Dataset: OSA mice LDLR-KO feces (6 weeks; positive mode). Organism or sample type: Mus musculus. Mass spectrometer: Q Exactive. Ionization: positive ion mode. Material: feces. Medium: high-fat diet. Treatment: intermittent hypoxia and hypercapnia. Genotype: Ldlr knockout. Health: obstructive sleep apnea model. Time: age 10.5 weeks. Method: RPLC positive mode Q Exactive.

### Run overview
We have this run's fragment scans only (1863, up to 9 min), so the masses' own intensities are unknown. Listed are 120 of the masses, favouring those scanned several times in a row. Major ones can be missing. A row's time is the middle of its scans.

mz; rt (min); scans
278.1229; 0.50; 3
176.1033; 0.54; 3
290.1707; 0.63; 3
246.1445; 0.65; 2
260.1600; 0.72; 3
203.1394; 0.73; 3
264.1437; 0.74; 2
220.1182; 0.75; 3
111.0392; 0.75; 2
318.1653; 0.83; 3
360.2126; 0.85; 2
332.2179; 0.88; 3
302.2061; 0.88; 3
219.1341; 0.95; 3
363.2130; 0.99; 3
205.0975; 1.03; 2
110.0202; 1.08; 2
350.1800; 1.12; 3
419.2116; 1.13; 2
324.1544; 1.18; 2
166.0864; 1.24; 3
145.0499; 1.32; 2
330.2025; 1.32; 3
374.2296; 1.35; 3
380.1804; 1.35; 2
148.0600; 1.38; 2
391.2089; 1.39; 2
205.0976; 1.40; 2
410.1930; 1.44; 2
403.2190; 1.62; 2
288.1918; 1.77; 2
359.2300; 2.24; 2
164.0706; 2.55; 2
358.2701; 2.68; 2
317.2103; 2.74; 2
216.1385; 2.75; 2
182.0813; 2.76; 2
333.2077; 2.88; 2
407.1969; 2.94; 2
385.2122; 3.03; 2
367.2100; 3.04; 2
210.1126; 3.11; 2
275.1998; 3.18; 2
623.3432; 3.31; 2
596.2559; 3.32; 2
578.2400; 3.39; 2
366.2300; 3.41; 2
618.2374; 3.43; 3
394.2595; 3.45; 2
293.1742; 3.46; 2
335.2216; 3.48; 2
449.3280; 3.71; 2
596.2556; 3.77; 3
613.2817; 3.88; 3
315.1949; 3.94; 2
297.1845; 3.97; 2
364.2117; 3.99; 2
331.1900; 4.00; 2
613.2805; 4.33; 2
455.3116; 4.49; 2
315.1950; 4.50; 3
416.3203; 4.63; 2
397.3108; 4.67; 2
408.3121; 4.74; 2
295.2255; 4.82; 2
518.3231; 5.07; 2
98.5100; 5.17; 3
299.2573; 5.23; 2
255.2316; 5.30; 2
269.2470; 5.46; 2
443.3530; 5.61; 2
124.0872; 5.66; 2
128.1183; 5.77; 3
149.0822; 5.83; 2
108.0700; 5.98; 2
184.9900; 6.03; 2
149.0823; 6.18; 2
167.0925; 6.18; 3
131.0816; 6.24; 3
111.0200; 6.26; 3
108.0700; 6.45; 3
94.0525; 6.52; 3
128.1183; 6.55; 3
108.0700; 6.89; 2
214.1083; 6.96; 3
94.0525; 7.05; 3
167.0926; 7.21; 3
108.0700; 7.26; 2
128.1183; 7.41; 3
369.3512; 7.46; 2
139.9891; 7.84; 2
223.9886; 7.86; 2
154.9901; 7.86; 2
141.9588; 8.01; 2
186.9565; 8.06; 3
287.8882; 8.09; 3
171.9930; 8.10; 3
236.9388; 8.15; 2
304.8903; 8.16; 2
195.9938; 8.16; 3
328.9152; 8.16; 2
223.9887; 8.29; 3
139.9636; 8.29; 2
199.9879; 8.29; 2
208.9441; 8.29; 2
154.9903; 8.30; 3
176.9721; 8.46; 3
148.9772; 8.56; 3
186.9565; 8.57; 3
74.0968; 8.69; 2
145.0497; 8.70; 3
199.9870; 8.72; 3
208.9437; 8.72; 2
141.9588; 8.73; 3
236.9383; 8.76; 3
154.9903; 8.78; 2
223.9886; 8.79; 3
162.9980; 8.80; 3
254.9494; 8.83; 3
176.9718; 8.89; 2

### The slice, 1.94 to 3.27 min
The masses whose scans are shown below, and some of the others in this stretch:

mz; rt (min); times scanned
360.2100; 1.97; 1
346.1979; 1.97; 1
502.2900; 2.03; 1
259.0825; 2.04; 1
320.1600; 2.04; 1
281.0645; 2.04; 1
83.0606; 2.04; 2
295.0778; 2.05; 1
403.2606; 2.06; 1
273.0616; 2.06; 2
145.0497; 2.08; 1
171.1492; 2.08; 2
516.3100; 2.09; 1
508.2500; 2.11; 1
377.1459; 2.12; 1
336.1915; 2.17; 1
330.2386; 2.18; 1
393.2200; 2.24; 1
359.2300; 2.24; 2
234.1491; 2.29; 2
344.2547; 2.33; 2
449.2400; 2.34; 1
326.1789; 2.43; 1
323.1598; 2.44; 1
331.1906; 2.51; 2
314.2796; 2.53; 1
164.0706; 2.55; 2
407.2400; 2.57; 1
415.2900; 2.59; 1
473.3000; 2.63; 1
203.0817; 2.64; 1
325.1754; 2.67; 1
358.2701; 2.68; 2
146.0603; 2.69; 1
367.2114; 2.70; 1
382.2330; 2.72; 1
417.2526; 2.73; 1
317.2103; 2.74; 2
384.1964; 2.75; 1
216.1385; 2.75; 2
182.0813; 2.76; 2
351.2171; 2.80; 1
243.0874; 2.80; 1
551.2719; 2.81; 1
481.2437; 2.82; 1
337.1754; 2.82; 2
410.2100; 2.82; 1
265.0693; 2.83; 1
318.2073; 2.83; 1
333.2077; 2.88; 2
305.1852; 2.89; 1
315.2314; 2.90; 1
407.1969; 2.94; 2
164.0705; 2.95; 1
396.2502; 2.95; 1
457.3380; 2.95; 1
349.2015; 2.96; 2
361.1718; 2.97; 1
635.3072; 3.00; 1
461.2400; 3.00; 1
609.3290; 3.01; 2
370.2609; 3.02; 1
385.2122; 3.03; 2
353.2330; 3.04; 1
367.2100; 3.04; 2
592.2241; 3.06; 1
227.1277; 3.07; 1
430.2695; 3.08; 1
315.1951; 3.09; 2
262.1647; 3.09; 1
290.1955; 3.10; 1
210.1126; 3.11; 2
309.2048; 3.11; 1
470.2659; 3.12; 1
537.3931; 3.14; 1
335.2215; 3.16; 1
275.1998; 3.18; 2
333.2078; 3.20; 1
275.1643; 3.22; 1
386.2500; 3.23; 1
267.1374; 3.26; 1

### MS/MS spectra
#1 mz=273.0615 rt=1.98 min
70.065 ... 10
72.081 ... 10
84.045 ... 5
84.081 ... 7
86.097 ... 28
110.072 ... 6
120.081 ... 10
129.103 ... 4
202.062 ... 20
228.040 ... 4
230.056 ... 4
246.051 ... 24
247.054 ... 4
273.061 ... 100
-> Reads as metal adduct ion. (p = 0.66)

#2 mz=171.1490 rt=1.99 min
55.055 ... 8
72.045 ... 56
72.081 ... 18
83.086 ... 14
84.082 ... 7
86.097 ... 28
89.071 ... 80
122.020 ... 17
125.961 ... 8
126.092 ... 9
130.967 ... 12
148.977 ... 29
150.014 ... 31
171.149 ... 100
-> [M+H]+ of C9H18N2O; best candidate, uncertain: 3-Cyclohexyl-1,1-dimethylurea, CN(C)C(=O)NC1CCCCC1. (p = 0.60).
Possible structures for C9H18N2O [M+H]+ (probability): 0.60 3-Cyclohexyl-1,1-dimethylurea, CN(C)C(=O)NC1CCCCC1 | 0.40 none of these
Annotated peaks: m/z 55.055 C4H7+ | m/z 72.045 C3H6NO+ (loss of C6H13N) | m/z 72.081 C4H10N+ (loss of C5H9NO) | m/z 83.086 C6H11+ (loss of C3H8N2O) | m/z 84.082 C5H10N+ (loss of C4H9NO) | m/z 86.097 C5H12N+ (loss of C4H7NO) | m/z 89.071 C3H9N2O+ (loss of C6H10) | m/z 126.092 C7H12NO+ (loss of C2H7N) | m/z 171.149 C9H19N2O+ precursor

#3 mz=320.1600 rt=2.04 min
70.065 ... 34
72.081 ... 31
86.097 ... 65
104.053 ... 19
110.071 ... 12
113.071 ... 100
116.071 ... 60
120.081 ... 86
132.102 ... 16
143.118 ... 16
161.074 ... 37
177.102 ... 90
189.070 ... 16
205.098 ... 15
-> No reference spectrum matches. Ranked ion formulas (unconfirmed): C16H22N3O4+ 0.83. Under C16H22N3O4+: assigned ions: 205.098 C11H13N2O2+, 189.070 C15H9+, 177.102 C10H13N2O+, 143.118 C7H15N2O+, 132.102 C6H14NO2+, 120.081 C8H10N+, 116.071 C5H10NO2+, 113.071 C5H9N2O+, 110.071 C5H8N3+, 86.097 C5H12N+, 72.081 C4H10N+, 70.065 C4H8N+.

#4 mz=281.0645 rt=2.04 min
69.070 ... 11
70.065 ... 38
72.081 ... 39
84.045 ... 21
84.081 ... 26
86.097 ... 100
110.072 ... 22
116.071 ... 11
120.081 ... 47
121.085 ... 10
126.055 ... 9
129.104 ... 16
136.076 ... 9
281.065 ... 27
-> Best ion formula, uncertain: C12H10N4NaO3+. Another ion of the same compound would help confirm this.

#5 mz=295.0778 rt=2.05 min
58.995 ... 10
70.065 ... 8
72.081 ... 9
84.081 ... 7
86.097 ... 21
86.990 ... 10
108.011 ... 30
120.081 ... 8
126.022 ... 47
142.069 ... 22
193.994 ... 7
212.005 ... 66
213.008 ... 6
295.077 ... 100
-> Ion C10H19N2O4S2+, likely [M+H]+ of C10H18N2O4S2; structure open. (p = 0.80). Likely class: Carboxylic acids and derivatives.
Possible structures for C10H18N2O4S2 [M+H]+ (probability): 0.48 CCC(C)C1=NC(C(=O)NCCS(=O)(=O)O)CS1 | 0.52 none of these
Annotated peaks: m/z 58.995 C2H3S+ | m/z 70.065 C4H8N+ | m/z 72.081 C4H10N+ | m/z 84.081 C5H10N+ | m/z 86.097 C5H12N+ | m/z 86.990 C3H3OS+ | m/z 108.011 C2H6NO2S+ | m/z 120.081 C8H10N+ | m/z 126.022 C2H8NO3S+ | m/z 142.069 C7H12NS+ | m/z 193.994 C5H8NO3S2+ | m/z 212.005 C5H10NO4S2+ (loss of C5H9N) | m/z 295.077 C10H19N2O4S2+ precursor

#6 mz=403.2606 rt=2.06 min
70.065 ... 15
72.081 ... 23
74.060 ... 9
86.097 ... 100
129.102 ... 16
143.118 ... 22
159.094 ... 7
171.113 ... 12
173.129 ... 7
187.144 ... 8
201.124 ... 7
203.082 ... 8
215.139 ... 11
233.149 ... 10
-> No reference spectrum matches. Ranked ion formulas (unconfirmed): C23H35N2O4+ 0.49; C20H39N2O4S+ 0.09. Fragments with one fitting formula: 86.097 C5H12N+, 74.060 C3H8NO+, 72.081 C4H10N+, 70.065 C4H8N+.

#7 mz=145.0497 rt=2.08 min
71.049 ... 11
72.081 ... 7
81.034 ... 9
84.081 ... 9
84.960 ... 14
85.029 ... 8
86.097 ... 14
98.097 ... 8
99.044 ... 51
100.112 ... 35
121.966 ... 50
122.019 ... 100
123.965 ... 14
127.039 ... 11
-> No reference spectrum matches. Formula: undetermined. Mass differences fit H2O to 127.039, CH2O2 to 99.044, C2H2O3 to 71.049. Fragments with one fitting formula: 85.029 C4H5O2+.

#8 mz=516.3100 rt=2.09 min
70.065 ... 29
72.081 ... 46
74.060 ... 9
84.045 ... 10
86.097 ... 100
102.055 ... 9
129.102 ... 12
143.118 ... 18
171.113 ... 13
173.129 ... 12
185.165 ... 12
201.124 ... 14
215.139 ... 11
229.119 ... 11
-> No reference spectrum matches. Formula: undetermined. Fragments with one fitting formula: 102.055 C4H8NO2+, 86.097 C5H12N+, 84.045 C4H6NO+, 74.060 C3H8NO+, 72.081 C4H10N+, 70.065 C4H8N+.

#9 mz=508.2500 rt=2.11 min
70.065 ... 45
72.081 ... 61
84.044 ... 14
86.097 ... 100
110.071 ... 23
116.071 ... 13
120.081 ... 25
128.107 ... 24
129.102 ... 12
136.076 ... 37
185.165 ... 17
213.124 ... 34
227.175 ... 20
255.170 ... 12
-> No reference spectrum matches. Formula: undetermined. Fragments with one fitting formula: 120.081 C8H10N+, 116.071 C5H10NO2+, 86.097 C5H12N+, 84.044 C4H6NO+, 72.081 C4H10N+, 70.065 C4H8N+.

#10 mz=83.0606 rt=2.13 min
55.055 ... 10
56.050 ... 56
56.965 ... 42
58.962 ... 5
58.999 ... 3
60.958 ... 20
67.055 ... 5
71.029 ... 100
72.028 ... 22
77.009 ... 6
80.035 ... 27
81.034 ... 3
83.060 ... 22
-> The ion is C4H7N2+. A better scan would help confirm this. Much of the strong signal is not assigned to this ion.

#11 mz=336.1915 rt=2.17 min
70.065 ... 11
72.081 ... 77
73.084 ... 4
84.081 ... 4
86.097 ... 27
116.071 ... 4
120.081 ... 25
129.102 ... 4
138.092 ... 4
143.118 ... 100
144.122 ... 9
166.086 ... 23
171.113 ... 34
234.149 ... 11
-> Tentatively Ala-Val-Phe, CC(N)C(=O)NC(C(=O)NC(Cc1ccccc1)C(=O)O)C(C)C or a related isomer (C17H25N3O4, [M+H]+). (p = 0.53). Likely class: Polypeptides.
Possible structures for C17H25N3O4 [M+H]+ (probability): 0.25 Ala-Val-Phe, CC(N)C(=O)NC(C(=O)NC(Cc1ccccc1)C(=O)O)C(C)C | 0.07 Val-Ala-Phe, CC(NC(=O)C(N)C(C)C)C(=O)NC(Cc1ccccc1)C(=O)O | 0.68 none of these
Annotated peaks: m/z 70.065 C4H8N+ | m/z 72.081 C4H10N+ | m/z 84.081 C5H10N+ | m/z 86.097 C5H12N+ | m/z 120.081 C8H10N+ | m/z 143.118 C7H15N2O+ | m/z 166.086 C9H12NO2+ | m/z 171.113 C8H15N2O2+ | m/z 234.149 C14H20NO2+

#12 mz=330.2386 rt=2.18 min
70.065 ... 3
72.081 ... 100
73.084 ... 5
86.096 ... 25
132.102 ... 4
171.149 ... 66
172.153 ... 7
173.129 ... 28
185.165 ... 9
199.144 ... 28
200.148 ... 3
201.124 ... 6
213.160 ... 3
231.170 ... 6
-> Ion C16H32N3O4+, likely [M+H]+ of C16H31N3O4; structure open. (p = 0.97).
Possible structures for C16H31N3O4 [M+H]+ (probability): 0.29 Val-Val-Leu, CC(C)CC(NC(=O)C(NC(=O)C(N)C(C)C)C(C)C)C(=O)O | 0.18 Val-Val-Ile, CCC(C)C(NC(=O)C(NC(=O)C(N)C(C)C)C(C)C)C(=O)O | 0.53 none of these
Annotated peaks: m/z 72.081 C4H10N+ | m/z 86.096 C5H12N+ | m/z 132.102 C6H14NO2+ | m/z 171.149 C9H19N2O+ | m/z 173.129 C8H17N2O2+ | m/z 185.165 C10H21N2O+ | m/z 199.144 C10H19N2O2+ | m/z 201.124 C9H17N2O3+ | m/z 231.170 C11H23N2O3+ (loss of C5H9NO)

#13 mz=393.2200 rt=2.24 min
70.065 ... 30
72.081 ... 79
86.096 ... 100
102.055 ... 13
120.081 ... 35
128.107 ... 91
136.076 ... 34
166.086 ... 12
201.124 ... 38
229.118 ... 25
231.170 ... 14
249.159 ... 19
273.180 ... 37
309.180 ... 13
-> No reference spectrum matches. Formula: undetermined. Fragments with one fitting formula: 120.081 C8H10N+, 102.055 C4H8NO2+, 86.096 C5H12N+, 72.081 C4H10N+, 70.065 C4H8N+.

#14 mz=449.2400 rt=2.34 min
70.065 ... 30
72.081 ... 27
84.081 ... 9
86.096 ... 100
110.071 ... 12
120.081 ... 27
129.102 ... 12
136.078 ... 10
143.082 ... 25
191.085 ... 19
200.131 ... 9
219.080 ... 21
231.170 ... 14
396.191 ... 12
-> Ion C22H33N4O6+, likely [M+H]+ of C22H32N4O6; structure open. (p = 0.90).
Annotated peaks: m/z 70.065 C4H8N+ | m/z 72.081 C4H10N+ | m/z 84.081 C5H10N+ | m/z 86.096 C5H12N+ | m/z 110.071 C5H8N3+ | m/z 120.081 C8H10N+ | m/z 129.102 C6H13N2O+ | m/z 143.082 C6H11N2O2+ | m/z 191.085 C15H11+ | m/z 219.080 C16H11O+ | m/z 231.170 C11H23N2O3+ | m/z 396.191 C22H26N3O4+ (loss of 2 H2O + NH3)

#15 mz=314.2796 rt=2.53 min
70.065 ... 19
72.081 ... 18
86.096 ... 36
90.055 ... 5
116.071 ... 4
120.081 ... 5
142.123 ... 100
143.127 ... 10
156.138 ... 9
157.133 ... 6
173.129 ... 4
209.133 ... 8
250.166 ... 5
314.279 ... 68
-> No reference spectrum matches. Ranked ion formulas (unconfirmed): C17H36N3O2+ 0.61. Top candidate: [M+H]+ of C17H35N3O2. Under C17H36N3O2+: assigned ions: 173.129 C8H17N2O2+, 157.133 C8H17N2O+, 156.138 C9H18NO+, 142.123 C8H16NO+, 120.081 C8H10N+, 116.071 C5H10NO2+, 90.055 C3H8NO2+, 86.096 C5H12N+, 72.081 C4H10N+, 70.065 C4H8N+.

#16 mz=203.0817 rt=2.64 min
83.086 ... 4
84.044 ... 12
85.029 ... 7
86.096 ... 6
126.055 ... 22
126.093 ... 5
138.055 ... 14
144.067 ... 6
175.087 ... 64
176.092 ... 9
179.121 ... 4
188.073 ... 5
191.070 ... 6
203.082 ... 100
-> Best ion formula, uncertain: C11H11N2O2+. The call may need more than this one scan. (p = 0.62).
Annotated peaks: m/z 84.044 C4H6NO+ | m/z 85.029 C4H5O2+ | m/z 126.055 C6H8NO2+ (loss of C5H3N) | m/z 138.055 C7H8NO2+ (loss of C4H3N) | m/z 175.087 C10H11N2O+ (loss of CO) | m/z 203.082 C11H11N2O2+ precursor

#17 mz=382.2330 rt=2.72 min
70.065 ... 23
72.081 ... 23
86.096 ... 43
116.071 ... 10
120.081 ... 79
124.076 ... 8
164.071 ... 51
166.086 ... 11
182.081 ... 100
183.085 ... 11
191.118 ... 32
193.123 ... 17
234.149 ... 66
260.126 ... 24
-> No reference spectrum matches. Ranked ion formulas (unconfirmed): C19H32N3O5+ 0.73. Top candidate: [M+H]+ of C19H31N3O5. Under C19H32N3O5+: fragments: 234.149 C14H20NO2+, 193.123 C12H17O2+, 191.118 C11H15N2O+, 182.081 C9H12NO3+, 166.086 C9H12NO2+, 164.071 C9H10NO2+, 124.076 C7H10NO+, 120.081 C8H10N+, 116.071 C5H10NO2+, 86.096 C5H12N+, 72.081 C4H10N+, 70.065 C4H8N+.

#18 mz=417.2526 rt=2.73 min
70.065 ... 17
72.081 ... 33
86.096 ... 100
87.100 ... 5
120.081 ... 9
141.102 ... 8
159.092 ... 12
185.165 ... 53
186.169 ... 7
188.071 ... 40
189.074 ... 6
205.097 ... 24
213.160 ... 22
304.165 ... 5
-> Tentatively CCC(C)C(N)C(=O)NC(C(=O)NC(Cc1c[nH]c2ccccc12)C(=O)O)C(C)C or a related isomer (C22H32N4O4, [M+H]+). (p = 0.52). Likely class: Polypeptides.
Possible structures for C22H32N4O4 [M+H]+ (probability): 0.21 CCC(C)C(N)C(=O)NC(C(=O)NC(Cc1c[nH]c2ccccc12)C(=O)O)C(C)C | 0.79 none of these
Annotated peaks: m/z 70.065 C4H8N+ | m/z 72.081 C4H10N+ | m/z 86.096 C5H12N+ | m/z 120.081 C8H10N+ | m/z 141.102 C7H13N2O+ | m/z 159.092 C10H11N2+ | m/z 185.165 C10H21N2O+ | m/z 188.071 C11H10NO2+ | m/z 205.097 C11H13N2O2+ | m/z 213.160 C11H21N2O2+ | m/z 304.165 C16H22N3O3+

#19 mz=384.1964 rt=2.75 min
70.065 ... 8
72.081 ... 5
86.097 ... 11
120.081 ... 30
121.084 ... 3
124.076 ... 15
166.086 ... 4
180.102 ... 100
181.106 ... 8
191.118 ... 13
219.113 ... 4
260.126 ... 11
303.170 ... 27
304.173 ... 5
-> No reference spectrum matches. Formula: undetermined. Fragments with one fitting formula: 120.081 C8H10N+, 86.097 C5H12N+, 72.081 C4H10N+, 70.065 C4H8N+.

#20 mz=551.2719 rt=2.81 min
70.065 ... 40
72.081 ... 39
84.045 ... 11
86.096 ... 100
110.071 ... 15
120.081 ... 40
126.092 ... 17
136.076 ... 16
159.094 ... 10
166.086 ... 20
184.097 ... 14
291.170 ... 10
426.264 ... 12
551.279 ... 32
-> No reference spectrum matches. Formula: undetermined. Fragments with one fitting formula: 120.081 C8H10N+, 86.096 C5H12N+, 84.045 C4H6NO+, 72.081 C4H10N+, 70.065 C4H8N+.

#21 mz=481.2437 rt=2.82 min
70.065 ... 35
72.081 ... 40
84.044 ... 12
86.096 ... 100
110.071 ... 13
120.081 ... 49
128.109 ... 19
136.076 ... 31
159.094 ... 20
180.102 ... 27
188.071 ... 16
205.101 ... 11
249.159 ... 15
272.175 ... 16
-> Tentatively CCC(C)C(NC(=O)C(N)Cc1c[nH]c2ccccc12)C(=O)NC(Cc1ccc(O)cc1)C(=O)O or a related isomer (C26H32N4O5, [M+H]+). (p = 0.51).
Possible structures for C26H32N4O5 [M+H]+ (probability): 0.09 CCC(C)C(NC(=O)C(N)Cc1c[nH]c2ccccc12)C(=O)NC(Cc1ccc(O)cc1)C(=O)O | 0.04 CC(C)CC(N)C(=O)NC(Cc1c[nH]c2ccccc12)C(=O)NC(Cc1ccc(O)cc1)C(=O)O | 0.87 none of these
Annotated peaks: m/z 70.065 C4H8N+ | m/z 72.081 C4H10N+ | m/z 84.044 C4H6NO+ | m/z 86.096 C5H12N+ | m/z 110.071 C5H8N3+ | m/z 120.081 C8H10N+ | m/z 136.076 C8H10NO+ | m/z 180.102 C10H14NO2+ | m/z 188.071 C11H10NO2+ | m/z 205.101 C16H13+ | m/z 249.159 C14H21N2O2+ | m/z 272.175 C16H22N3O+

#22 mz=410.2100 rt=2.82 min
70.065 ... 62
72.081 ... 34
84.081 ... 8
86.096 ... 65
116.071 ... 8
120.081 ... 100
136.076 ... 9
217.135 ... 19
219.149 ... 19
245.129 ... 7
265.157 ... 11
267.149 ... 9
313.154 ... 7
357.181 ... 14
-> Ion C20H32N3O4S+, likely [M+H]+ of C20H31N3O4S; structure open. (p = 0.76).
Annotated peaks: m/z 70.065 C4H8N+ | m/z 72.081 C4H10N+ | m/z 84.081 C5H10N+ | m/z 86.096 C5H12N+ | m/z 116.071 C5H10NO2+ | m/z 120.081 C8H10N+ | m/z 136.076 C8H10NO+ | m/z 217.135 C13H17N2O+ | m/z 219.149 C13H19N2O+ | m/z 245.129 C14H17N2O2+ | m/z 267.149 C17H19N2O+ | m/z 313.154 C18H21N2O3+

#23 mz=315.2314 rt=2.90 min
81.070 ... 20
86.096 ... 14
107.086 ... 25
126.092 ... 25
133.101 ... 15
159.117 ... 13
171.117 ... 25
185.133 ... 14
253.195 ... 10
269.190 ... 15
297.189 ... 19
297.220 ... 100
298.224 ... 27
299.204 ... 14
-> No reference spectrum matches. Formula: undetermined. Mass differences fit H2O to 297.220, C2H6O to 269.190. Fragments with one fitting formula: 171.117 C13H15+, 159.117 C12H15+, 133.101 C10H13+, 107.086 C8H11+, 86.096 C5H12N+, 81.070 C6H9+.

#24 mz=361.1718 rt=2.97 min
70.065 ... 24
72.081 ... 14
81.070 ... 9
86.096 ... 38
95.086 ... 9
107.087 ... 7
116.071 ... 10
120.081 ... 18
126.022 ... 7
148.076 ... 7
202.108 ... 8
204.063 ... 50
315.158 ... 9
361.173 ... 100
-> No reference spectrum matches. Formula: undetermined. Fragments with one fitting formula: 120.081 C8H10N+, 116.071 C5H10NO2+, 95.086 C7H11+, 86.096 C5H12N+, 81.070 C6H9+, 72.081 C4H10N+, 70.065 C4H8N+.

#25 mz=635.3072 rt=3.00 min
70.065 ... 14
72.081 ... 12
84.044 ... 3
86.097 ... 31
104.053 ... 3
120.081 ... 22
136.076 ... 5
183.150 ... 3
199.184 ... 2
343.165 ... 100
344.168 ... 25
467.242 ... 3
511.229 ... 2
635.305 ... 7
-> Best ion formula, uncertain: C34H43N4O8+. (p = 0.70).
Annotated peaks: m/z 70.065 C4H8N+ | m/z 72.081 C4H10N+ | m/z 86.097 C5H12N+ | m/z 120.081 C8H10N+ | m/z 136.076 C8H10NO+ | m/z 343.165 C19H23N2O4+ | m/z 635.305 C34H43N4O8+ precursor

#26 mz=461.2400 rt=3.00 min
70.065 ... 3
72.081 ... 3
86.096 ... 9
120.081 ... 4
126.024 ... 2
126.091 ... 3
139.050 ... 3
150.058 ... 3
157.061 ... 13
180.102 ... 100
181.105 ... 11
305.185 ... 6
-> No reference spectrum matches. Formula: undetermined. Fragments with one fitting formula: 157.061 C6H9N2O3+, 86.096 C5H12N+.

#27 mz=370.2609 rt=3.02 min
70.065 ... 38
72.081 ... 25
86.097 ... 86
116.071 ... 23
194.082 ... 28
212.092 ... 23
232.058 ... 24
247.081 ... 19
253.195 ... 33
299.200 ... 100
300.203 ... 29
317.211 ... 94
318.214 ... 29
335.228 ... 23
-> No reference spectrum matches. Ranked ion formulas (unconfirmed): C20H36NO5+ 0.19. Fragments with one fitting formula: 116.071 C5H10NO2+, 86.097 C5H12N+, 72.081 C4H10N+, 70.065 C4H8N+.

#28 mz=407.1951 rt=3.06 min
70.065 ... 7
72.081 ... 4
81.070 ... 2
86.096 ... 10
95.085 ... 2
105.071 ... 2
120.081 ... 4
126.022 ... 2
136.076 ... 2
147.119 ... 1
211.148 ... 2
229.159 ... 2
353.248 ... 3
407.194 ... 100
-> Ion C22H28N2NaO4+, likely [M+Na]+ of C22H28N2O4; structure open. Another ion of the same compound would help confirm this. (p = 0.74).
Annotated peaks: m/z 70.065 C4H8N+ | m/z 72.081 C4H10N+ | m/z 81.070 C6H9+ | m/z 86.096 C5H12N+ | m/z 95.085 C7H11+ | m/z 120.081 C8H10N+ | m/z 136.076 C8H10NO+ | m/z 211.148 C16H19+ | m/z 229.159 C16H21O+ | m/z 407.194 C22H28N2NaO4+ precursor

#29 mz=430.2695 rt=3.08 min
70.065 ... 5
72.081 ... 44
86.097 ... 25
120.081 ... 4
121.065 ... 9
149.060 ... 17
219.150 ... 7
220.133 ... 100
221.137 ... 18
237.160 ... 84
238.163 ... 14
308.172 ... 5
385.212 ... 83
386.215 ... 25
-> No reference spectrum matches. Ranked ion formulas (unconfirmed): C24H36N3O4+ 0.12. Mass differences fit C2H7N to 385.212. Fragments with one fitting formula: 86.097 C5H12N+, 72.081 C4H10N+.

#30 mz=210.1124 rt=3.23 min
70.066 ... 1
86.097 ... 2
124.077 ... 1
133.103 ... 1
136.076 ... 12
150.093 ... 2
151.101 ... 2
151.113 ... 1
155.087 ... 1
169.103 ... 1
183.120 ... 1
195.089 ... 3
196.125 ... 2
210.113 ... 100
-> Ion C11H16NO3+, likely [M+H]+ of C11H15NO3; structure open. A better scan would help confirm this. (p = 0.80).
Annotated peaks: m/z 70.066 C4H8N+ | m/z 86.097 C5H12N+ | m/z 136.076 C8H10NO+ (loss of C3H6O2) | m/z 195.089 C10H13NO3+• | m/z 210.113 C11H16NO3+ precursor

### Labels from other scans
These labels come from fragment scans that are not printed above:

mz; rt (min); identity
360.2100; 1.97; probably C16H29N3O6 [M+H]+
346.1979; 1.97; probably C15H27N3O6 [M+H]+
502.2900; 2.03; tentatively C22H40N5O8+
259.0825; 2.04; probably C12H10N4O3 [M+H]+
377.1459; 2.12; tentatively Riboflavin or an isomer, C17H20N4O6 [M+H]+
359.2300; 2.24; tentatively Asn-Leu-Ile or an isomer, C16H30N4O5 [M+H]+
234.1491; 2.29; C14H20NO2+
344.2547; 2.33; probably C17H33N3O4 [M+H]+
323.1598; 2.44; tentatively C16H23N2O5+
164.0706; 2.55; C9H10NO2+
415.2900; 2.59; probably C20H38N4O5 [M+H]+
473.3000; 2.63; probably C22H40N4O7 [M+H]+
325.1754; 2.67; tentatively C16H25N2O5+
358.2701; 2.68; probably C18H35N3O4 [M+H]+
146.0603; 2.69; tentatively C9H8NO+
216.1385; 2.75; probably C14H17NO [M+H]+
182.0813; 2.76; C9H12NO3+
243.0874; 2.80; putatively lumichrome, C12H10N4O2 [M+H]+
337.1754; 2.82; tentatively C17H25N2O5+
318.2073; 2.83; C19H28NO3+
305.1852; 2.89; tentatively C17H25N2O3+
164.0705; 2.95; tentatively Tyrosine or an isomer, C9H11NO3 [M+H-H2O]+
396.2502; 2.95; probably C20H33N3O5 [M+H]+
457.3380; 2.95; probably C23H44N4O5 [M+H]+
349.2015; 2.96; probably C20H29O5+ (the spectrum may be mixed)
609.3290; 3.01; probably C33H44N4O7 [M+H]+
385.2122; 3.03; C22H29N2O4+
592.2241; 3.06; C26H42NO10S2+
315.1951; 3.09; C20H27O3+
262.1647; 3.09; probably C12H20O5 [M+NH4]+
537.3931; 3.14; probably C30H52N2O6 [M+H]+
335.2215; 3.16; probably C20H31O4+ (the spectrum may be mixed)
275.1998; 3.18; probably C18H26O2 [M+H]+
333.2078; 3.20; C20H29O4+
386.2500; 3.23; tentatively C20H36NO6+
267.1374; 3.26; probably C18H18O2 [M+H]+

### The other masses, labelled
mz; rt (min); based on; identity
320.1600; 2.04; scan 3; unknown
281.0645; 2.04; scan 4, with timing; probably [M+Na]+ of the molecule that gives 259.0825 (C12H10N4O3)
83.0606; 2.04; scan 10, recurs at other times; probably C4H7N2+ (the spectrum may be mixed) (perhaps background, or a peak's tail)
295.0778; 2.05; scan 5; probably C10H18N2O4S2 [M+H]+
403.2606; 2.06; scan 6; unknown
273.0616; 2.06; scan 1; probably a metal adduct ion
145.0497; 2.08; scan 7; unknown
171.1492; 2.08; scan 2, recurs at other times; tentatively 3-Cyclohexyl-1,1-dimethylurea, C9H18N2O [M+H]+ (perhaps background, or a peak's tail)
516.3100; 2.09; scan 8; unknown
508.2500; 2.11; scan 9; unknown
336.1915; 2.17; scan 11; tentatively Ala-Val-Phe or an isomer, C17H25N3O4 [M+H]+
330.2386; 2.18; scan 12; probably C16H31N3O4 [M+H]+
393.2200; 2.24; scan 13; unknown
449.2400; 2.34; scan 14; probably C22H32N4O6 [M+H]+
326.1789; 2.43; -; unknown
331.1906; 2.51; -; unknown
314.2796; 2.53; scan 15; unknown
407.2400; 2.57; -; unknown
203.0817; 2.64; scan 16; tentatively C11H11N2O2+
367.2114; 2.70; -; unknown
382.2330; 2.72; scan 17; unknown
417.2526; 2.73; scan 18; tentatively CCC(C)C(N)C(=O)NC(C(=O)NC(Cc1c[nH]c2ccccc12)C(=O)O)C(C)C or an isomer, C22H32N4O4 [M+H]+
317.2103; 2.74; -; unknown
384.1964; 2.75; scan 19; unknown
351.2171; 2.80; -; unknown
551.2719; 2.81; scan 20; unknown
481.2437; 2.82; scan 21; tentatively CCC(C)C(NC(=O)C(N)Cc1c[nH]c2ccccc12)C(=O)NC(Cc1ccc(O)cc1)C(=O)O or an isomer, C26H32N4O5 [M+H]+
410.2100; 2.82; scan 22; probably C20H31N3O4S [M+H]+
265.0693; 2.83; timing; probably [M+Na]+ of the molecule that gives 243.0874 (putatively lumichrome)
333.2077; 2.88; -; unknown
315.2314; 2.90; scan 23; unknown
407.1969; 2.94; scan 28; probably C22H28N2O4 [M+Na]+
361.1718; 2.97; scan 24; unknown
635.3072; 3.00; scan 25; tentatively C34H43N4O8+
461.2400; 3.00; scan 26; unknown
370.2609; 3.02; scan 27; unknown
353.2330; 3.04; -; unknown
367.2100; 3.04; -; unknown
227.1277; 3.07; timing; probably [M+H-H2O]+ of the molecule that gives 262.1647 (C12H20O5)
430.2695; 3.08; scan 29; unknown
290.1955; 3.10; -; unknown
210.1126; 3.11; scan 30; probably C11H15NO3 [M+H]+
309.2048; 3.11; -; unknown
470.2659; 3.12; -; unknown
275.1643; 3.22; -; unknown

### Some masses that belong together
- At 2.04 min, 2 masses probably come from one molecule, C12H10N4O3: 259.0825 [M+H]+ and 281.0645 [M+Na]+.
- At 2.80 min, 2 masses probably come from one molecule, putatively lumichrome (C12H10N4O2): 243.0874 [M+H]+ and 265.0693 [M+Na]+.
- At 3.09 min, 2 masses probably come from one molecule, C12H20O5: 262.1647 [M+NH4]+ and 227.1277 [M+H-H2O]+.